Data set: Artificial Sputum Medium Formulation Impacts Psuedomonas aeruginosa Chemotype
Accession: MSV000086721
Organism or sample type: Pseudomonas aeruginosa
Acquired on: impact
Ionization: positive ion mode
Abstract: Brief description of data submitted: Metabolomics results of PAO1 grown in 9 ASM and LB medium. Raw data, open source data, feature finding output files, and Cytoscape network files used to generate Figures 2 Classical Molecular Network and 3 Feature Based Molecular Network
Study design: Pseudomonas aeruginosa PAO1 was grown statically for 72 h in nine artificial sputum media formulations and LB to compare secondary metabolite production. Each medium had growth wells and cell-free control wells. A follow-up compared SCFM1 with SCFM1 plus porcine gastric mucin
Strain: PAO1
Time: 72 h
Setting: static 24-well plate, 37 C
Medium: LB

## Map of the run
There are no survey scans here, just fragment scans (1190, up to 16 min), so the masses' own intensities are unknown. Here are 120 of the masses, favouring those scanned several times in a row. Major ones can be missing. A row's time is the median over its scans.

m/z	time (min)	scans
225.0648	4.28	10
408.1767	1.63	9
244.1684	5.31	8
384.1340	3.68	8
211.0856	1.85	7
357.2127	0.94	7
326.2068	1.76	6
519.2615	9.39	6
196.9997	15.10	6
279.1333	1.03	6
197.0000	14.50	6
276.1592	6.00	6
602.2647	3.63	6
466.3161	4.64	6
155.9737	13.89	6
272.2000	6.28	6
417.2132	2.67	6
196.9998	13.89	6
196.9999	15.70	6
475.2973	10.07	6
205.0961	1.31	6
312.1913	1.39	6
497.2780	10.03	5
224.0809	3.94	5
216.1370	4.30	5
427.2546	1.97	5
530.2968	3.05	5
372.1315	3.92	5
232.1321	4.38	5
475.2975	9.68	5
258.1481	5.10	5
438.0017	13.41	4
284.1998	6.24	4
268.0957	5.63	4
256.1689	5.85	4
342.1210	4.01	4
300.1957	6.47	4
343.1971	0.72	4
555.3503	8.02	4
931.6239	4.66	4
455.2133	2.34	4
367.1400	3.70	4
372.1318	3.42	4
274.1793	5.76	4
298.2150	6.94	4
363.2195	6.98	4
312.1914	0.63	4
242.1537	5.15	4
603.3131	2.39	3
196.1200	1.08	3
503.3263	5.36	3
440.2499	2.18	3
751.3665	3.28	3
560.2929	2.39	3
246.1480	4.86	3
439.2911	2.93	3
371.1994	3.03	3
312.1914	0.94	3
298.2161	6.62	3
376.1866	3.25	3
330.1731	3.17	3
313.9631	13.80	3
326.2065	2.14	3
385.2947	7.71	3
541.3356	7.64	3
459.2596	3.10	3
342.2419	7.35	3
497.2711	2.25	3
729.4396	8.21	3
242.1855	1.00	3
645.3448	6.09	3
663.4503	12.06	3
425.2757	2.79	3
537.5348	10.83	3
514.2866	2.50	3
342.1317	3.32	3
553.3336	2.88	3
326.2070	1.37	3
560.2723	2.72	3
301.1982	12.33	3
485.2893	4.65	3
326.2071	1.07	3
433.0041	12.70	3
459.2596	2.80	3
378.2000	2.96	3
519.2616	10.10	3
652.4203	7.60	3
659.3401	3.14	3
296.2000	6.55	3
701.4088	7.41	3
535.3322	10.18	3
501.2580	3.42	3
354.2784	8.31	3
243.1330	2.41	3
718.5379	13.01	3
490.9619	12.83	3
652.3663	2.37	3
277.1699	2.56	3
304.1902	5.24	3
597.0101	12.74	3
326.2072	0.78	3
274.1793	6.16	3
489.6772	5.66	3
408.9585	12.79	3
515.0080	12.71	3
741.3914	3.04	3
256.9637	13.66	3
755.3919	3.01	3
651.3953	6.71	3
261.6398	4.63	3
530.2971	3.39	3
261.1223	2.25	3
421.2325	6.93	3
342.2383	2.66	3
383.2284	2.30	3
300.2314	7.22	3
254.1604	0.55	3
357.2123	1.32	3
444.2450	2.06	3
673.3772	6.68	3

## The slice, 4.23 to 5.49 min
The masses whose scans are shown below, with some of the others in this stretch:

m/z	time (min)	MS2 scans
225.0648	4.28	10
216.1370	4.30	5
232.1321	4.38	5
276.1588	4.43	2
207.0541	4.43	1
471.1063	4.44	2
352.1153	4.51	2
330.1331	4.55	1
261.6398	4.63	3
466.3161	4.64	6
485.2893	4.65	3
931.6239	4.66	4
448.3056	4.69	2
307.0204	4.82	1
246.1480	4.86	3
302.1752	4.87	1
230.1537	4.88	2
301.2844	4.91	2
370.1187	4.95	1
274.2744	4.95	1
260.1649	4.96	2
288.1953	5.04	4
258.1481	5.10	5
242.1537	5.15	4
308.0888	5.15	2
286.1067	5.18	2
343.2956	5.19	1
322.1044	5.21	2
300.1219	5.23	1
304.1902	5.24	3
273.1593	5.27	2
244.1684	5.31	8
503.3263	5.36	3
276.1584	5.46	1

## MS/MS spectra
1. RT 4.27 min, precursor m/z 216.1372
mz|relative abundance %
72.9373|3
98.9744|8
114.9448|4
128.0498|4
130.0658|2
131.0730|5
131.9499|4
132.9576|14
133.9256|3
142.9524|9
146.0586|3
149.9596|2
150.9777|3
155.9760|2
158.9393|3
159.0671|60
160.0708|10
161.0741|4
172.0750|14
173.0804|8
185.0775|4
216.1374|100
Tentatively Pseudane V, CCCCCc1cc(=O)c2ccccc2[nH]1 (C14H17NO, [M+H]+). This scan alone may not settle the call.
Candidates for C14H17NO [M+H]+, with the chance of each:
Pseudane V, CCCCCc1cc(=O)c2ccccc2[nH]1 (0.55)
2-isopentylquinoline-4-one, CC(C)CCc1cc(=O)c2ccccc2[nH]1 (0.07)
other (0.38)

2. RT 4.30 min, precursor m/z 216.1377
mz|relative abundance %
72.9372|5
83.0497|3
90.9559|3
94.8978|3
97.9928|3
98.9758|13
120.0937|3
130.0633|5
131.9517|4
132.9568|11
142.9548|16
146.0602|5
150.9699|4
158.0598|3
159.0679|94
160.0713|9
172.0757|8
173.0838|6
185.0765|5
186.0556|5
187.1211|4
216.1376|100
Fragments: 172.0757 C11H10NO+, 146.0602 C9H8NO+. Tentatively Pseudane V, CCCCCc1cc(=O)c2ccccc2[nH]1 (C14H17NO, [M+H]+).
Candidates for C14H17NO [M+H]+, with the chance of each:
Pseudane V, CCCCCc1cc(=O)c2ccccc2[nH]1 (0.57)
2-isopentylquinoline-4-one, CC(C)CCc1cc(=O)c2ccccc2[nH]1 (0.08)
other (0.35)

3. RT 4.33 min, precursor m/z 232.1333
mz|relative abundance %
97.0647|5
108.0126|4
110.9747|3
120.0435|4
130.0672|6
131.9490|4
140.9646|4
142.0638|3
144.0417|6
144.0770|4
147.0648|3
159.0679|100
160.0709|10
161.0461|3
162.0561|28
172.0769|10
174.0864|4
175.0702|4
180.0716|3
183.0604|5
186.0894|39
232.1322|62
Ion C14H18NO2+, likely [M+H]+ of C14H17NO2; structure open. This scan alone may not settle the call.
Candidates for C14H17NO2 [M+H]+, with the chance of each:
1-hydroxy-2-pentylquinolin-4-one, CCCCCc1cc(=O)c2ccccc2n1O (0.45)
other (0.55)

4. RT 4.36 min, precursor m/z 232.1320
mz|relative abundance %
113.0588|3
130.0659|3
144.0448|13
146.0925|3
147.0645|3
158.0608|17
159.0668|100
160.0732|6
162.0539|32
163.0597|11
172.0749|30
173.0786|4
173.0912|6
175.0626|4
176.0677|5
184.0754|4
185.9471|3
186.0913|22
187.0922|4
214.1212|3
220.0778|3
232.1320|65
Peaks explained: 172.0749 C11H10NO+, 162.0539 C9H8NO2+. Tentatively 1-hydroxy-2-pentylquinolin-4-one, CCCCCc1cc(=O)c2ccccc2n1O (C14H17NO2, [M+H]+). Likely class: Quinolines and derivatives.
Candidates for C14H17NO2 [M+H]+, with the chance of each:
1-hydroxy-2-pentylquinolin-4-one, CCCCCc1cc(=O)c2ccccc2n1O (0.57)
other (0.43)

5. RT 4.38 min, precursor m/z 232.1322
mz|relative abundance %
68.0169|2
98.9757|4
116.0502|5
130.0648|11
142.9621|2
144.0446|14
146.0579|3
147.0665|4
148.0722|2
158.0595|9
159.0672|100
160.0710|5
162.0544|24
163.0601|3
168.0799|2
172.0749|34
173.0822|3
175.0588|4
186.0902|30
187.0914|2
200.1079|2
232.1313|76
Tentatively 1-hydroxy-2-pentylquinolin-4-one, CCCCCc1cc(=O)c2ccccc2n1O (C14H17NO2, [M+H]+).
Candidates for C14H17NO2 [M+H]+, with the chance of each:
1-hydroxy-2-pentylquinolin-4-one, CCCCCc1cc(=O)c2ccccc2n1O (0.57)
other (0.43)

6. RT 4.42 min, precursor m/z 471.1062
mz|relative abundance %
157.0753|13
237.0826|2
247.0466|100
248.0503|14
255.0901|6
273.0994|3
Best ion formula, uncertain: C26H16N4NaO4+.

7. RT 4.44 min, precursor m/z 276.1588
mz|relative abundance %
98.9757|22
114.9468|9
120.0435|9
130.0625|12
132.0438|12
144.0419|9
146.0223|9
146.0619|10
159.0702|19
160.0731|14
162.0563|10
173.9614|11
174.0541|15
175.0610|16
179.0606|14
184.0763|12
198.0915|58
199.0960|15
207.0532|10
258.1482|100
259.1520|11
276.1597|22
The ion is C16H22NO3+. This scan alone may not settle the call.

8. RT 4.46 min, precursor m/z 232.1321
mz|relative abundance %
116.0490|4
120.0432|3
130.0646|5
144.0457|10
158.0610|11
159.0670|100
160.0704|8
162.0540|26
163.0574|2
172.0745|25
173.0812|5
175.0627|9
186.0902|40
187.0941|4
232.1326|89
Tentatively 1-hydroxy-2-pentylquinolin-4-one, CCCCCc1cc(=O)c2ccccc2n1O (C14H17NO2, [M+H]+).
Candidates for C14H17NO2 [M+H]+, with the chance of each:
1-hydroxy-2-pentylquinolin-4-one, CCCCCc1cc(=O)c2ccccc2n1O (0.59)
other (0.41)

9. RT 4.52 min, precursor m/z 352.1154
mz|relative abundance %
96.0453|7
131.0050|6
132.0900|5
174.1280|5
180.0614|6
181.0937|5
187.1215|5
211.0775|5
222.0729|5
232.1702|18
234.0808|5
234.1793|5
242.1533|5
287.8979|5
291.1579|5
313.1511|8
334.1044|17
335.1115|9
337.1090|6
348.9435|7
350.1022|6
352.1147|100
Best ion formula, uncertain: C20H18NO5+. This scan alone may not settle the call.

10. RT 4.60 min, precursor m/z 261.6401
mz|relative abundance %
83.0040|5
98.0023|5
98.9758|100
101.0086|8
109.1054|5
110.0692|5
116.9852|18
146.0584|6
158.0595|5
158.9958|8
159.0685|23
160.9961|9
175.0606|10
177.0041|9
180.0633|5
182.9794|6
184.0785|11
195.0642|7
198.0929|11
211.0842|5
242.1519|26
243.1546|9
Likely inorganic or metal-containing ion. This scan alone may not settle the call.

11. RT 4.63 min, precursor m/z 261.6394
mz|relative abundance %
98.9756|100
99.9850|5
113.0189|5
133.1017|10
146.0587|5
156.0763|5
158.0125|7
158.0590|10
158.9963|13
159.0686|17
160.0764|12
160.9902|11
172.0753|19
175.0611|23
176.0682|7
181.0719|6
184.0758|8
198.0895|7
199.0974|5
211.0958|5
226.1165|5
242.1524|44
Likely inorganic or metal-containing ion. This scan alone may not settle the call.

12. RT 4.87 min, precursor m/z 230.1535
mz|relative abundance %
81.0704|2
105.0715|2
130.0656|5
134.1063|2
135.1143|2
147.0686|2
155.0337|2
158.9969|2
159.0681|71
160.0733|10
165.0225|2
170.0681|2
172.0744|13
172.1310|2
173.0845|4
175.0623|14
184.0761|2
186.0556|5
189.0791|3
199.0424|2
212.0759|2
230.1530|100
Ion C15H20NO+, likely [M+H]+ of C15H19NO; structure open. This scan alone may not settle the call.
Candidates for C15H19NO [M+H]+, with the chance of each:
2-hexyl-1H-quinolin-4-one, CCCCCCc1cc(=O)c2ccccc2[nH]1 (in silico) (0.12)
2-(2,3-dimethylbutyl)quinoline-4-one, CC(C)C(C)Cc1cc(=O)c2ccccc2[nH]1 (0.04)
other (0.84)

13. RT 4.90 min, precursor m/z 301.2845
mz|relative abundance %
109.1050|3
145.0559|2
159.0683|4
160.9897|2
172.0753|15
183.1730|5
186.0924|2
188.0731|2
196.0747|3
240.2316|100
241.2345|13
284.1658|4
Tentatively lauramidopropyl dimethylamine oxide, CCCCCCCCCCCC(=O)NCCC[N+](C)(C)[O-] or a related isomer (C17H36N2O2, [M+H]+). This scan alone may not settle the call.

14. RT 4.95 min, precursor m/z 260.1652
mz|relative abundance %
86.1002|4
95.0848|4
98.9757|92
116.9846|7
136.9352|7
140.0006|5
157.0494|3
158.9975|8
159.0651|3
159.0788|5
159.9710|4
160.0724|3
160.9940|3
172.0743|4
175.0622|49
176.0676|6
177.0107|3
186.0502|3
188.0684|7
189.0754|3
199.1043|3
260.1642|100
Reads as calcium adduct ion (CaC10H26N3O2+).

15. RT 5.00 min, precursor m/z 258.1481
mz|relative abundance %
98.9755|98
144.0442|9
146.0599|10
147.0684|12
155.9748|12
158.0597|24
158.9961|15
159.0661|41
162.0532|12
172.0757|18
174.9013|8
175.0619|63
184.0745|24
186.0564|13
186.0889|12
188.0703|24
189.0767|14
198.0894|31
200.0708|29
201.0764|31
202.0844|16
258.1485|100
Best ion formula, uncertain: C16H20NO2+.
Candidates for C16H19NO2 [M+H]+, with the chance of each:
CCCCC=CCc1cc(=O)c2ccccc2n1O (in silico) (0.11)
3-[(E)-hept-2-enyl]-1-hydroxyquinolin-4-one, CCCCC=CCc1cn(O)c2ccccc2c1=O (0.07)
other (0.82)

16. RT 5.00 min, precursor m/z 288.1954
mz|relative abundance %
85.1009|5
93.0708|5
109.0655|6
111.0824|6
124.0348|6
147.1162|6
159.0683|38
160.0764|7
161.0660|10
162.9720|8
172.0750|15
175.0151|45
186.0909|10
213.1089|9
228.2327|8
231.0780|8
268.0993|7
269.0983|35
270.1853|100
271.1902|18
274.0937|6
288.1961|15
Assigned ions: 270.1853 C18H24NO+, 172.0750 C11H10NO+. Best ion formula, uncertain: C18H26NO2+.

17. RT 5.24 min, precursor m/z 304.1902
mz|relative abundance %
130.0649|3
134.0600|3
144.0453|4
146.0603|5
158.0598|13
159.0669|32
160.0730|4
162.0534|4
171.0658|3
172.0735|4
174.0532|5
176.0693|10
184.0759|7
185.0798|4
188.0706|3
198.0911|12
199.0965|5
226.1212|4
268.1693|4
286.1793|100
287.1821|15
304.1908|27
Assigned product ions: 286.1793 C18H24NO2+, 176.0693 C10H10NO2+, 158.0598 C10H8NO+. The ion is C18H26NO3+.

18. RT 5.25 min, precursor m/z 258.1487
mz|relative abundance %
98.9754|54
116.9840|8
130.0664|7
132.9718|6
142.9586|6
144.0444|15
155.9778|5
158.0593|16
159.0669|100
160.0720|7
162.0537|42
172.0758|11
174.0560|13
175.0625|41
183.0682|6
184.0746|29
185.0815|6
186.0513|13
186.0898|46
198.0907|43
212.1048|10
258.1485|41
Ion C16H20NO2+, likely [M+H]+ of C16H19NO2; structure open.

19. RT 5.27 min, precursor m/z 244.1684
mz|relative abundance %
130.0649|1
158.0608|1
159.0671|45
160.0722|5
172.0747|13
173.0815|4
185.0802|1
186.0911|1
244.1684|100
[M+H]+ of C16H21NO: HHQ, CCCCCCCc1cc(=O)c2ccccc2[nH]1.
Candidates for C16H21NO [M+H]+, with the chance of each:
HHQ, CCCCCCCc1cc(=O)c2ccccc2[nH]1 (1.00)
other (0.00)

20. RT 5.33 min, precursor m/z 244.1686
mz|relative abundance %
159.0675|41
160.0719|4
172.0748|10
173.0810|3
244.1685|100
[M+H]+ of C16H21NO: HHQ, CCCCCCCc1cc(=O)c2ccccc2[nH]1.
Candidates for C16H21NO [M+H]+, with the chance of each:
HHQ, CCCCCCCc1cc(=O)c2ccccc2[nH]1 (1.00)
other (0.00)

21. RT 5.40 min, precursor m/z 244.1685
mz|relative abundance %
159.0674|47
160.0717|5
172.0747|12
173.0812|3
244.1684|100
[M+H]+ of C16H21NO: HHQ, CCCCCCCc1cc(=O)c2ccccc2[nH]1.
Candidates for C16H21NO [M+H]+, with the chance of each:
HHQ, CCCCCCCc1cc(=O)c2ccccc2[nH]1 (1.00)
other (0.00)

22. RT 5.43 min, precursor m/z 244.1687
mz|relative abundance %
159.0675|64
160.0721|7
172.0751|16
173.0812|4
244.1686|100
[M+H]+ of C16H21NO: HHQ, CCCCCCCc1cc(=O)c2ccccc2[nH]1.
Candidates for C16H21NO [M+H]+, with the chance of each:
HHQ, CCCCCCCc1cc(=O)c2ccccc2[nH]1 (1.00)
other (0.00)

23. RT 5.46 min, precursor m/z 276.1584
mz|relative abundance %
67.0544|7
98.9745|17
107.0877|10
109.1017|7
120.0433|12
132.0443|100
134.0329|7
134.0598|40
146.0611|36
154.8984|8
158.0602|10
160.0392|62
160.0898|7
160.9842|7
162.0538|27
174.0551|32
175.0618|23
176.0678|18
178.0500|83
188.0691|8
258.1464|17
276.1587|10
Assigned product ions: 178.0500 C9H8NO3+, 160.0392 C9H6NO2+, 134.0598 C8H8NO+, 132.0443 C8H6NO+. Ion C16H22NO3+, likely [M+H]+ of C16H21NO3; structure open.
Candidates for C16H21NO3 [M+H]+, with the chance of each:
3-Heptyl-3-hydroxy-2,4(1H,3H)-quinoline-dione, CCCCCCCC1(O)C(=O)c2ccccc2N=C1O (0.33)
4-heptyl-2,3-dihydroxyisoquinolin-1-one, CCCCCCCc1c(O)n(O)c(=O)c2ccccc12 (0.09)
2-heptyl-1,3-dihydroxyquinolin-4-one, CCCCCCCc1c(O)c(=O)c2ccccc2n1O (0.05)
other (0.53)

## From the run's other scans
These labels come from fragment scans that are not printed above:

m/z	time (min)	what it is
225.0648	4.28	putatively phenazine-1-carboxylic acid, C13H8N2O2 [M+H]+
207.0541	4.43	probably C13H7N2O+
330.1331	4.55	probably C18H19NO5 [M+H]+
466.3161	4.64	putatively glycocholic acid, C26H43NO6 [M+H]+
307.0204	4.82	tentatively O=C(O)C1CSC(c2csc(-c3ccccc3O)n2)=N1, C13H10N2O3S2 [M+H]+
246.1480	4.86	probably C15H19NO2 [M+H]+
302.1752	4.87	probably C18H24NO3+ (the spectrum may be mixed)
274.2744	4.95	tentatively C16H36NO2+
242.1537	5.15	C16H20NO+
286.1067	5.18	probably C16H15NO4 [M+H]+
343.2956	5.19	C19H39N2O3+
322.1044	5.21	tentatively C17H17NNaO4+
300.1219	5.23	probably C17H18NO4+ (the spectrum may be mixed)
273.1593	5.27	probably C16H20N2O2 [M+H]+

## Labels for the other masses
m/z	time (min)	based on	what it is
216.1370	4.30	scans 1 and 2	tentatively Pseudane V, C14H17NO [M+H]+
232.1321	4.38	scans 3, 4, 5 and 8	tentatively 1-hydroxy-2-pentylquinolin-4-one, C14H17NO2 [M+H]+
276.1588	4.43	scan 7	probably C16H22NO3+
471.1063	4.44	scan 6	tentatively C26H16N4NaO4+
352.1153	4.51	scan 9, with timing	tentatively C20H18NO5+, though it may just be [M+Na]+ of the molecule that gives 330.1331 (C18H19NO5)
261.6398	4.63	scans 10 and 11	probably an inorganic or metal-containing ion
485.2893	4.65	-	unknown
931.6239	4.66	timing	probably [2M+H]+ of the molecule that gives 466.3161 (putatively glycocholic acid)
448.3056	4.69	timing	probably [M+H-H2O]+ of the molecule that gives 466.3161 (putatively glycocholic acid)
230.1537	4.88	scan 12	probably C15H19NO [M+H]+
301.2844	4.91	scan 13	tentatively lauramidopropyl dimethylamine oxide or an isomer, C17H36N2O2 [M+H]+, usually a lab contaminant
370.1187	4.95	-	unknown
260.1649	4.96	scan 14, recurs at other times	probably a calcium adduct ion (perhaps background, or a peak's tail)
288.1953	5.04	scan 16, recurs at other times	tentatively C18H26NO2+ (perhaps background, or a peak's tail)
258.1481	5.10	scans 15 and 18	probably C16H19NO2 [M+H]+
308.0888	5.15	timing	probably [M+Na]+ of the molecule that gives 286.1067 (C16H15NO4)
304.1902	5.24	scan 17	C18H26NO3+
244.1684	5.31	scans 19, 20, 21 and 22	HHQ, C16H21NO [M+H]+
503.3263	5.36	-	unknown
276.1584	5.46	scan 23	probably C16H21NO3 [M+H]+

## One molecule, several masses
- At 4.64 min, 3 masses probably come from one molecule, putatively glycocholic acid (C26H43NO6): 466.3161 [M+H]+, 448.3056 [M+H-H2O]+ and 931.6239 [2M+H]+.
- At 5.18 min, 2 masses probably come from one molecule, C16H15NO4: 286.1067 [M+H]+ and 308.0888 [M+Na]+.